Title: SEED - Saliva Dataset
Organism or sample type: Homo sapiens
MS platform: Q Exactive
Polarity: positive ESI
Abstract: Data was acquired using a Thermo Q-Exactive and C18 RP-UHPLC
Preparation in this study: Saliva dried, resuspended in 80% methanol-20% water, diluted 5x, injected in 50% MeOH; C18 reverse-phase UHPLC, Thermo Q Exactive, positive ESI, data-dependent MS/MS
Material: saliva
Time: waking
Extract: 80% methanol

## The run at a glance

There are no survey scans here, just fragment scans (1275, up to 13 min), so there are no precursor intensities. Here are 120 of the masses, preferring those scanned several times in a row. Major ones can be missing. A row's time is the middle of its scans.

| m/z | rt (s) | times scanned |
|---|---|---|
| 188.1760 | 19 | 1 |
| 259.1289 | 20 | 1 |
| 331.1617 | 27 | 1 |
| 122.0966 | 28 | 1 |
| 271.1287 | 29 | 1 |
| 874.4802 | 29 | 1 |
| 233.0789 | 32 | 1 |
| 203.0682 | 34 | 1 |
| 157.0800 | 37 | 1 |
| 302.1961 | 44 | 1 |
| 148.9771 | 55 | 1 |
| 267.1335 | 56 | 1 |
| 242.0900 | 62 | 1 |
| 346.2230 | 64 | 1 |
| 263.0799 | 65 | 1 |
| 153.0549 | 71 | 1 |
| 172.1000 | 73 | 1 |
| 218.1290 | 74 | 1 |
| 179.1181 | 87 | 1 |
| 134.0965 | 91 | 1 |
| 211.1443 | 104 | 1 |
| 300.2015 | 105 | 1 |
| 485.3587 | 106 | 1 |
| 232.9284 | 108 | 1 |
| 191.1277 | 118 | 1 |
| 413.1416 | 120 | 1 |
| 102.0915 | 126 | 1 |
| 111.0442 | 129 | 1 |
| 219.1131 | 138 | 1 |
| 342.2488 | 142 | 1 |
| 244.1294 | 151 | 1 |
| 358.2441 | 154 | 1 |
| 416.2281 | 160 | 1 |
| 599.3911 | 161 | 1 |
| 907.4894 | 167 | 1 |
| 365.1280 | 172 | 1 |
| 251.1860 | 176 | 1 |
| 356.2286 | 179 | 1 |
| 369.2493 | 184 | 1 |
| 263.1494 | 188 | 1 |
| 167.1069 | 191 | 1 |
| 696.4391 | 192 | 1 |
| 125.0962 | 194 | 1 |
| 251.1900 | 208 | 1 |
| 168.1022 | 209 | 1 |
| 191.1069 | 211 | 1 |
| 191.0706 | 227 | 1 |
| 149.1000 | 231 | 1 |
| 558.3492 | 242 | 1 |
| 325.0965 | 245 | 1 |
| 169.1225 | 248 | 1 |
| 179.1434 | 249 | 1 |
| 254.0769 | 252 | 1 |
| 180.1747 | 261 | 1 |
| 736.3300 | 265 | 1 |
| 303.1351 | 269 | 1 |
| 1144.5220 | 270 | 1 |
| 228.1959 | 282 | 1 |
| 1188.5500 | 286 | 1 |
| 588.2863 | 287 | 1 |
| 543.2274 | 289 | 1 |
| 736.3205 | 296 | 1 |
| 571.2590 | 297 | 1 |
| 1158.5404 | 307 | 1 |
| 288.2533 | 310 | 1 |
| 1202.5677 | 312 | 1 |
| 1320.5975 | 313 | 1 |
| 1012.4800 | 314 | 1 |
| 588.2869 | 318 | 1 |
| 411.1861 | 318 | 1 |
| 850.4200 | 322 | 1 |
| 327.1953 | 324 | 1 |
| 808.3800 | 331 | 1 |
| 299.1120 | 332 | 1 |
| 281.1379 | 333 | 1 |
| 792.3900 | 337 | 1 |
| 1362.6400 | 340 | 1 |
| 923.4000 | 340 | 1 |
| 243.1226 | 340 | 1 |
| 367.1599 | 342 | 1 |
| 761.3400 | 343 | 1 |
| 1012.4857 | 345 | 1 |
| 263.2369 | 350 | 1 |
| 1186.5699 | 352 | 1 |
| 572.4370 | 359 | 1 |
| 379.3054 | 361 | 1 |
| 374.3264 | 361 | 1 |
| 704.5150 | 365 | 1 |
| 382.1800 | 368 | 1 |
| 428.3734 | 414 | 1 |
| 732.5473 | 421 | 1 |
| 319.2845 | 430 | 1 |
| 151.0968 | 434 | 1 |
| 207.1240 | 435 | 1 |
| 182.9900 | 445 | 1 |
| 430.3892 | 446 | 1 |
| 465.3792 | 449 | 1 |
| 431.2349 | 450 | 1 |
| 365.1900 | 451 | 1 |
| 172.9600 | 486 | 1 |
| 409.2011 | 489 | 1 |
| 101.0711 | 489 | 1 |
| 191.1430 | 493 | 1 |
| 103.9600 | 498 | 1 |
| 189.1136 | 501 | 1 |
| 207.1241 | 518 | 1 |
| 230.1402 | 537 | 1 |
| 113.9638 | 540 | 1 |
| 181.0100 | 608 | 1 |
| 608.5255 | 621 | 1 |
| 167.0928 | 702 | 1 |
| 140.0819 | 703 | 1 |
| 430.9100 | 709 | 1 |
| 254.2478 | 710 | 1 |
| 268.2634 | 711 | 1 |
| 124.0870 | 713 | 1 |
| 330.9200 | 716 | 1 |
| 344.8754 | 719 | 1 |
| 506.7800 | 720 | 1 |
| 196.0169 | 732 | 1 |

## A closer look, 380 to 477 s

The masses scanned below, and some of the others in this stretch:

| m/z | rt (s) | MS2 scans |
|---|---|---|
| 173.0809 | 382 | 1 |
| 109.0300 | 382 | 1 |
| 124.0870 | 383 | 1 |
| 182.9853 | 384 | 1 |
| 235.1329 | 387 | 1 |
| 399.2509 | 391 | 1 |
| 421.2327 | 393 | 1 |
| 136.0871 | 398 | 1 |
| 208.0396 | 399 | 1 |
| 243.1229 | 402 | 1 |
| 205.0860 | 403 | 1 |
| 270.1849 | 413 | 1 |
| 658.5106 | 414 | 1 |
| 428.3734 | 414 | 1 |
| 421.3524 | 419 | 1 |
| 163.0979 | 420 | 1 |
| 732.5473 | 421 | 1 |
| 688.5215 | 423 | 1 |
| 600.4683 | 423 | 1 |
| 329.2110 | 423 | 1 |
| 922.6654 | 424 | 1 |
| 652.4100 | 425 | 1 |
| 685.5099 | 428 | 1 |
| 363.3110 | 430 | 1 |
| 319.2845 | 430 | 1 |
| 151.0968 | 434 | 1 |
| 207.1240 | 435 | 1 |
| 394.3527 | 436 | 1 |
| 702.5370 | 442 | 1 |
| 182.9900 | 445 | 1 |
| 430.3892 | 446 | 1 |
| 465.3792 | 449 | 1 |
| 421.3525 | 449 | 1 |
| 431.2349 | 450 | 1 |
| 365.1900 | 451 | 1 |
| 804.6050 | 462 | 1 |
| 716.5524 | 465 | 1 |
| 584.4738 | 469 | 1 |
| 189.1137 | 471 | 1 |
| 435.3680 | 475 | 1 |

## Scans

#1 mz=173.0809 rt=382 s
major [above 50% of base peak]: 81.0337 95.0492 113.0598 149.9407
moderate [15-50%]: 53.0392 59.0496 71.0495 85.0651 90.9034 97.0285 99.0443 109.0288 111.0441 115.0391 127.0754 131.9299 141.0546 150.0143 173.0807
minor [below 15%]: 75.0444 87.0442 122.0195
Best ion formula, uncertain: C8H13O4+. Confidence 0.85.
Annotated peaks: 173.0807 C8H13O4+ (precursor); 141.0546 C7H9O3+; 127.0754 C7H11O2+; 115.0391 C5H7O3+; 113.0598 C6H9O2+; 111.0441 C6H7O2+; 109.0288 C6H5O2+; 99.0443 C5H7O2+; 97.0285 C5H5O2+; 95.0492 C6H7O+; 87.0442 C4H7O2+; 85.0651 C5H9O+; 81.0337 C5H5O+; 75.0444 C3H7O2+; 71.0495 C4H7O+; 59.0496 C3H7O+; 53.0392 C4H5+

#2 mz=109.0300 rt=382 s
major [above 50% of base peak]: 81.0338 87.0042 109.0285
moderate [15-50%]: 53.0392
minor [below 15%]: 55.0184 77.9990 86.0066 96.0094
Ion C6H5O2+, likely [M+H]+ of C6H4O2; structure open. Confidence 0.80.
Chance of each structure for C6H4O2 [M+H]+: 0.34 1,4-benzoquinone, O=C1C=CC(=O)C=C1; 0.07 1,2-Benzoquinone, O=C1C=CC=CC1=O; 0.04 7-oxabicyclo[2.2.1]hepta-3,5-dien-2-one, O=C1C=C2C=CC1O2; 0.55 something else
Annotated peaks: 109.0285 C6H5O2+ (precursor); 81.0338 C5H5O+; 55.0184 C3H3O+; 53.0392 C4H5+

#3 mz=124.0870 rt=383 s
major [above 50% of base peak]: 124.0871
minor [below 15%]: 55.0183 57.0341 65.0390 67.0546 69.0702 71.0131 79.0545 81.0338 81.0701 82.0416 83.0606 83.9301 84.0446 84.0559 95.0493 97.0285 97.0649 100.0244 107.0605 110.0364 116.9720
Composition C6H10N3+; not identified further.

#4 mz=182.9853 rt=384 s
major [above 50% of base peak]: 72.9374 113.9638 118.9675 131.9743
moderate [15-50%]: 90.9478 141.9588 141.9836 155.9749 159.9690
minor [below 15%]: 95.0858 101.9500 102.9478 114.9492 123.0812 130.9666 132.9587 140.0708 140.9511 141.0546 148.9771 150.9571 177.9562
Likely inorganic or metal-containing ion. Confidence 0.80.

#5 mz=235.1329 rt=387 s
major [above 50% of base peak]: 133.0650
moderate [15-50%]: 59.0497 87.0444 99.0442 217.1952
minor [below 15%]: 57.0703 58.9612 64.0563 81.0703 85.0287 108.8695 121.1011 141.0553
Ion C14H19O3+, likely [M+H]+ of C14H18O3; structure open. Confidence 0.73.
Annotated peaks: 141.0553 C7H9O3+; 133.0650 C9H9O+; 121.1011 C9H13+; 99.0442 C5H7O2+; 87.0444 C4H7O2+; 85.0287 C4H5O2+; 81.0703 C6H9+; 59.0497 C3H7O+; 57.0703 C4H9+

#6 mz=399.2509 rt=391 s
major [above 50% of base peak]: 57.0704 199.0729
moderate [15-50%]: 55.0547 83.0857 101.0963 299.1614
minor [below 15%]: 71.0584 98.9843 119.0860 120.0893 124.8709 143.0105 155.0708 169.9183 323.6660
C18H39O7P, seen as [M+H]+; assigned to Tri(butoxyethyl)phosphate, CCCCOCCOP(=O)(OCCOCCCC)OCCOCCCC. Confidence 0.96. Class: Organic phosphoric acids and derivatives.
Chance of each structure for C18H39O7P [M+H]+: 0.96 Tri(butoxyethyl)phosphate, CCCCOCCOP(=O)(OCCOCCCC)OCCOCCCC; 0.04 something else
Annotated peaks: 299.1614 C12H28O6P+ (*OP(=O)(OCCOCCCC)OCCOCCCC); 199.0729 C6H16O5P+; 155.0708 C8H11O3+; 143.0105 C2H8O5P+; 119.0860 C9H11+; 101.0963 C6H13O+ (*CCOCCCC); 98.9843 H4O4P+; 83.0857 C6H11+; 57.0704 C4H9+ (*CCCC); 55.0547 C4H7+

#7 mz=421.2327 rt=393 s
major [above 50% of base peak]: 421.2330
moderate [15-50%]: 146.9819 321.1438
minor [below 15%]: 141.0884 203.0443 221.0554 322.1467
Elutes with scan 6, and the two masses fit one molecule, C18H39O7P, as [M+H]+ there and [M+Na]+ here. So this ion is probably C18H39NaO7P+.
Chance of each structure for C18H39O7P [M+Na]+: 0.17 Tri(butoxyethyl)phosphate, CCCCOCCOP(=O)(OCCOCCCC)OCCOCCCC; 0.83 something else
Annotated peaks: 421.2330 C18H39NaO7P+ (precursor); 321.1438 C12H27NaO6P+; 221.0554 C6H15NaO5P+; 203.0443 C6H13NaO4P+; 146.9819 C2H5NaO4P+; 141.0884 C6H14NaO2+

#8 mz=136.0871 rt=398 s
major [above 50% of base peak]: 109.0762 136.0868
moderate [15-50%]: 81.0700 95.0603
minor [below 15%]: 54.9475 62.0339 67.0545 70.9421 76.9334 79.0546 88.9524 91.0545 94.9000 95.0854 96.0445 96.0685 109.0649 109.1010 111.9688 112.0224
Composition C7H10N3+; not identified further. Confidence 0.95.
Annotated peaks: 136.0868 C7H10N3+ (precursor); 109.0762 C6H9N2+; 95.0603 C5H7N2+; 81.0700 C6H9+; 79.0546 C6H7+; 67.0545 C5H7+

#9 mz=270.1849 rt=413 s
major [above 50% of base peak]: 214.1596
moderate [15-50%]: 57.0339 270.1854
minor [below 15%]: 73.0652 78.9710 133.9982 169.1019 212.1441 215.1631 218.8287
Ion C18H24NO+, likely [M+H]+ of C18H23NO; structure open. Confidence 0.96.
Annotated peaks: 270.1854 C18H24NO+ (precursor); 214.1596 C15H20N+; 212.1441 C15H18N+; 73.0652 C4H9O+; 57.0339 C3H5O+

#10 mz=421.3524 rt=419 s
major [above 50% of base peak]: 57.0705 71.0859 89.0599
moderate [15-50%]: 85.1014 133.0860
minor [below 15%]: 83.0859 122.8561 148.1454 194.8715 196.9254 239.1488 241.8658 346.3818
Ion C23H49O6+, likely [M+H]+ of C23H48O6; structure open. Confidence 0.96. Class: Organooxygen compounds.
Chance of each structure for C23H48O6 [M+H]+: 0.48 2-[2-[2-[2-(2-tridecoxyethoxy)ethoxy]ethoxy]ethoxy]ethanol, CCCCCCCCCCCCCOCCOCCOCCOCCOCCO; 0.52 something else
Annotated peaks: 239.1488 C10H23O6+; 85.1014 C6H13+; 71.0859 C5H11+; 57.0705 C4H9+

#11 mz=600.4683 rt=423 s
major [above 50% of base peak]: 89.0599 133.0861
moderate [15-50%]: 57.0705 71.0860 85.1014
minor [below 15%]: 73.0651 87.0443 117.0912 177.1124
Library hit: Polidocanol; C30H62O10; [M+NH4]+; CCCCCCCCCCCCOCCOCCOCCOCCOCCOCCOCCOCCOCCO. Chain, branch and double-bond positions are not determined.
Annotated peaks: 177.1124 C8H17O4+; 133.0861 C6H13O3+; 117.0912 C6H13O2+; 89.0599 C4H9O2+; 85.1014 C6H13+; 73.0651 C4H9O+; 71.0860 C5H11+; 57.0705 C4H9+

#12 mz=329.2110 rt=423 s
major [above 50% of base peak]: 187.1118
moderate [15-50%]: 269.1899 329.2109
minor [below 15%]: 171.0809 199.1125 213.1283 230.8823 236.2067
Composition C21H29O3+; not identified further. Confidence 1.00. Class: Prenol lipids.
Annotated peaks: 329.2109 C21H29O3+ (precursor); 269.1899 C19H25O+; 213.1283 C15H17O+; 199.1125 C14H15O+; 187.1118 C13H15O+; 171.0809 C12H11O+

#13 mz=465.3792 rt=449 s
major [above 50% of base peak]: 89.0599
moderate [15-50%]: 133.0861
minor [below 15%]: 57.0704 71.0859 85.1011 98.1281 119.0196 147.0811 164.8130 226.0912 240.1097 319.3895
Ion C25H53O7+, likely [M+H]+ of C25H52O7; structure open. Confidence 0.85.
Chance of each structure for C25H52O7 [M+H]+: 0.34 CCCCCCCCCCCCCOCCOCCOCCOCCOCCOCCO; 0.03 CCCCCCCCCCCCOCC(C)OCCOCCOCCOCCOCCO (in silico); 0.03 CCCCCCCCCCCCOCCCOCCOCCOCCOCCOCCO (in silico); 0.60 something else
Annotated peaks: 147.0811 C10H11O+; 85.1011 C6H13+; 71.0859 C5H11+; 57.0704 C4H9+

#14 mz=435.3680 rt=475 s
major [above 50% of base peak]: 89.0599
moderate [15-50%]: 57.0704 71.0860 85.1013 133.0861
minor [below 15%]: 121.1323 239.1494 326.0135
Tentatively CCCCCCCCCCCCCCOCCOCCOCCOCCOCCO or a related isomer (C24H50O6, [M+H]+). Confidence 0.52. Class: Organooxygen compounds.
Annotated peaks: 239.1494 C10H23O6+; 85.1013 C6H13+; 71.0860 C5H11+; 57.0704 C4H9+

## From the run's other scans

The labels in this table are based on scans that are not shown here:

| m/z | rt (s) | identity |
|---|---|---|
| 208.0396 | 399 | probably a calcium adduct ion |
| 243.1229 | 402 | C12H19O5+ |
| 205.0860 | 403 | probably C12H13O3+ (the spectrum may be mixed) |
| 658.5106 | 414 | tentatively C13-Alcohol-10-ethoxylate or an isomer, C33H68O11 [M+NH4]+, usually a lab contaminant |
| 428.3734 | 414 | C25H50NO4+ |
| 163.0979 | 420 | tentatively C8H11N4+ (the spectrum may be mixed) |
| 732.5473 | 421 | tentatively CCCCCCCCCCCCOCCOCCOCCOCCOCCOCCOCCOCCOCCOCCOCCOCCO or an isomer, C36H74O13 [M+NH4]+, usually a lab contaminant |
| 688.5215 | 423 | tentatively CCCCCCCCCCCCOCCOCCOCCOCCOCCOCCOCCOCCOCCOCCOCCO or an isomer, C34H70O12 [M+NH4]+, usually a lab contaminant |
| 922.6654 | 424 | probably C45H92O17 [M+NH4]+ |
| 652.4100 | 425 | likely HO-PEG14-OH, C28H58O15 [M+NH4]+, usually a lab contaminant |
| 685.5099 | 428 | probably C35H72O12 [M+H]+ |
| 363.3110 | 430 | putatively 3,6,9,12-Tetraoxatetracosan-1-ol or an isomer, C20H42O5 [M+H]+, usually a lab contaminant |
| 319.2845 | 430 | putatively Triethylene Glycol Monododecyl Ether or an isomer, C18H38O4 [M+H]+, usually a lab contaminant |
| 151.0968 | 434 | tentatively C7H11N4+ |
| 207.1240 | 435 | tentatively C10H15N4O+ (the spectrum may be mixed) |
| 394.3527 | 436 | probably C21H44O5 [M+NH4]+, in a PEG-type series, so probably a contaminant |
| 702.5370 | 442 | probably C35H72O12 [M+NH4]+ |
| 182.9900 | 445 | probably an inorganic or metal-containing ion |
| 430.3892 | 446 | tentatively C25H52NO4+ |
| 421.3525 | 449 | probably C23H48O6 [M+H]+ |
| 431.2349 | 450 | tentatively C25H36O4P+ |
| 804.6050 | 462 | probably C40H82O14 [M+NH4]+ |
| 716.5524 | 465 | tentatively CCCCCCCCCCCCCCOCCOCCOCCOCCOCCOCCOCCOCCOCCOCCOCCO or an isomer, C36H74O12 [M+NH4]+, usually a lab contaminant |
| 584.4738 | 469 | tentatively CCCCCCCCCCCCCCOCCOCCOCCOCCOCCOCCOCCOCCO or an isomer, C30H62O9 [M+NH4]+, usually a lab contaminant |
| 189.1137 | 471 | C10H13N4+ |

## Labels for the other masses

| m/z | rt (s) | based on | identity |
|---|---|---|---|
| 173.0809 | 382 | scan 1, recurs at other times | tentatively C8H13O4+ (perhaps background, or a peak's tail) |
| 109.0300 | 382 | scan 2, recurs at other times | probably C6H4O2 [M+H]+ (perhaps background, or a peak's tail) |
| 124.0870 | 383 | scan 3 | probably C6H10N3+ |
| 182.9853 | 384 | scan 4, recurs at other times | probably an inorganic or metal-containing ion (perhaps background, or a peak's tail) |
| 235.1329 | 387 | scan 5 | probably C14H18O3 [M+H]+ |
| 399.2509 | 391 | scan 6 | Tri(butoxyethyl)phosphate, C18H39O7P [M+H]+, usually a lab contaminant |
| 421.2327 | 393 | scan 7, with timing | probably [M+Na]+ of the molecule that gives 399.2509 (Tri(butoxyethyl)phosphate), usually a lab contaminant |
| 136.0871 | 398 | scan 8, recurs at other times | C7H10N3+ (perhaps background, or a peak's tail) |
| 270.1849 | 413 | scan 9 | probably C18H23NO [M+H]+ |
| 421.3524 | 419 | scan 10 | probably C23H48O6 [M+H]+ |
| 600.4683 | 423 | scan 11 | putatively Polidocanol or an isomer, C30H62O10 [M+NH4]+, usually a lab contaminant |
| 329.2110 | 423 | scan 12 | C21H29O3+ |
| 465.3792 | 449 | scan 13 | probably C25H52O7 [M+H]+ |
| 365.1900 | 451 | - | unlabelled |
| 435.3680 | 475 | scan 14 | tentatively CCCCCCCCCCCCCCOCCOCCOCCOCCOCCO or an isomer, C24H50O6 [M+H]+, usually a lab contaminant |

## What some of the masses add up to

- At 391 s, 2 masses probably come from one molecule, Tri(butoxyethyl)phosphate (C18H39O7P), usually a lab contaminant: 399.2509 [M+H]+ and 421.2327 [M+Na]+.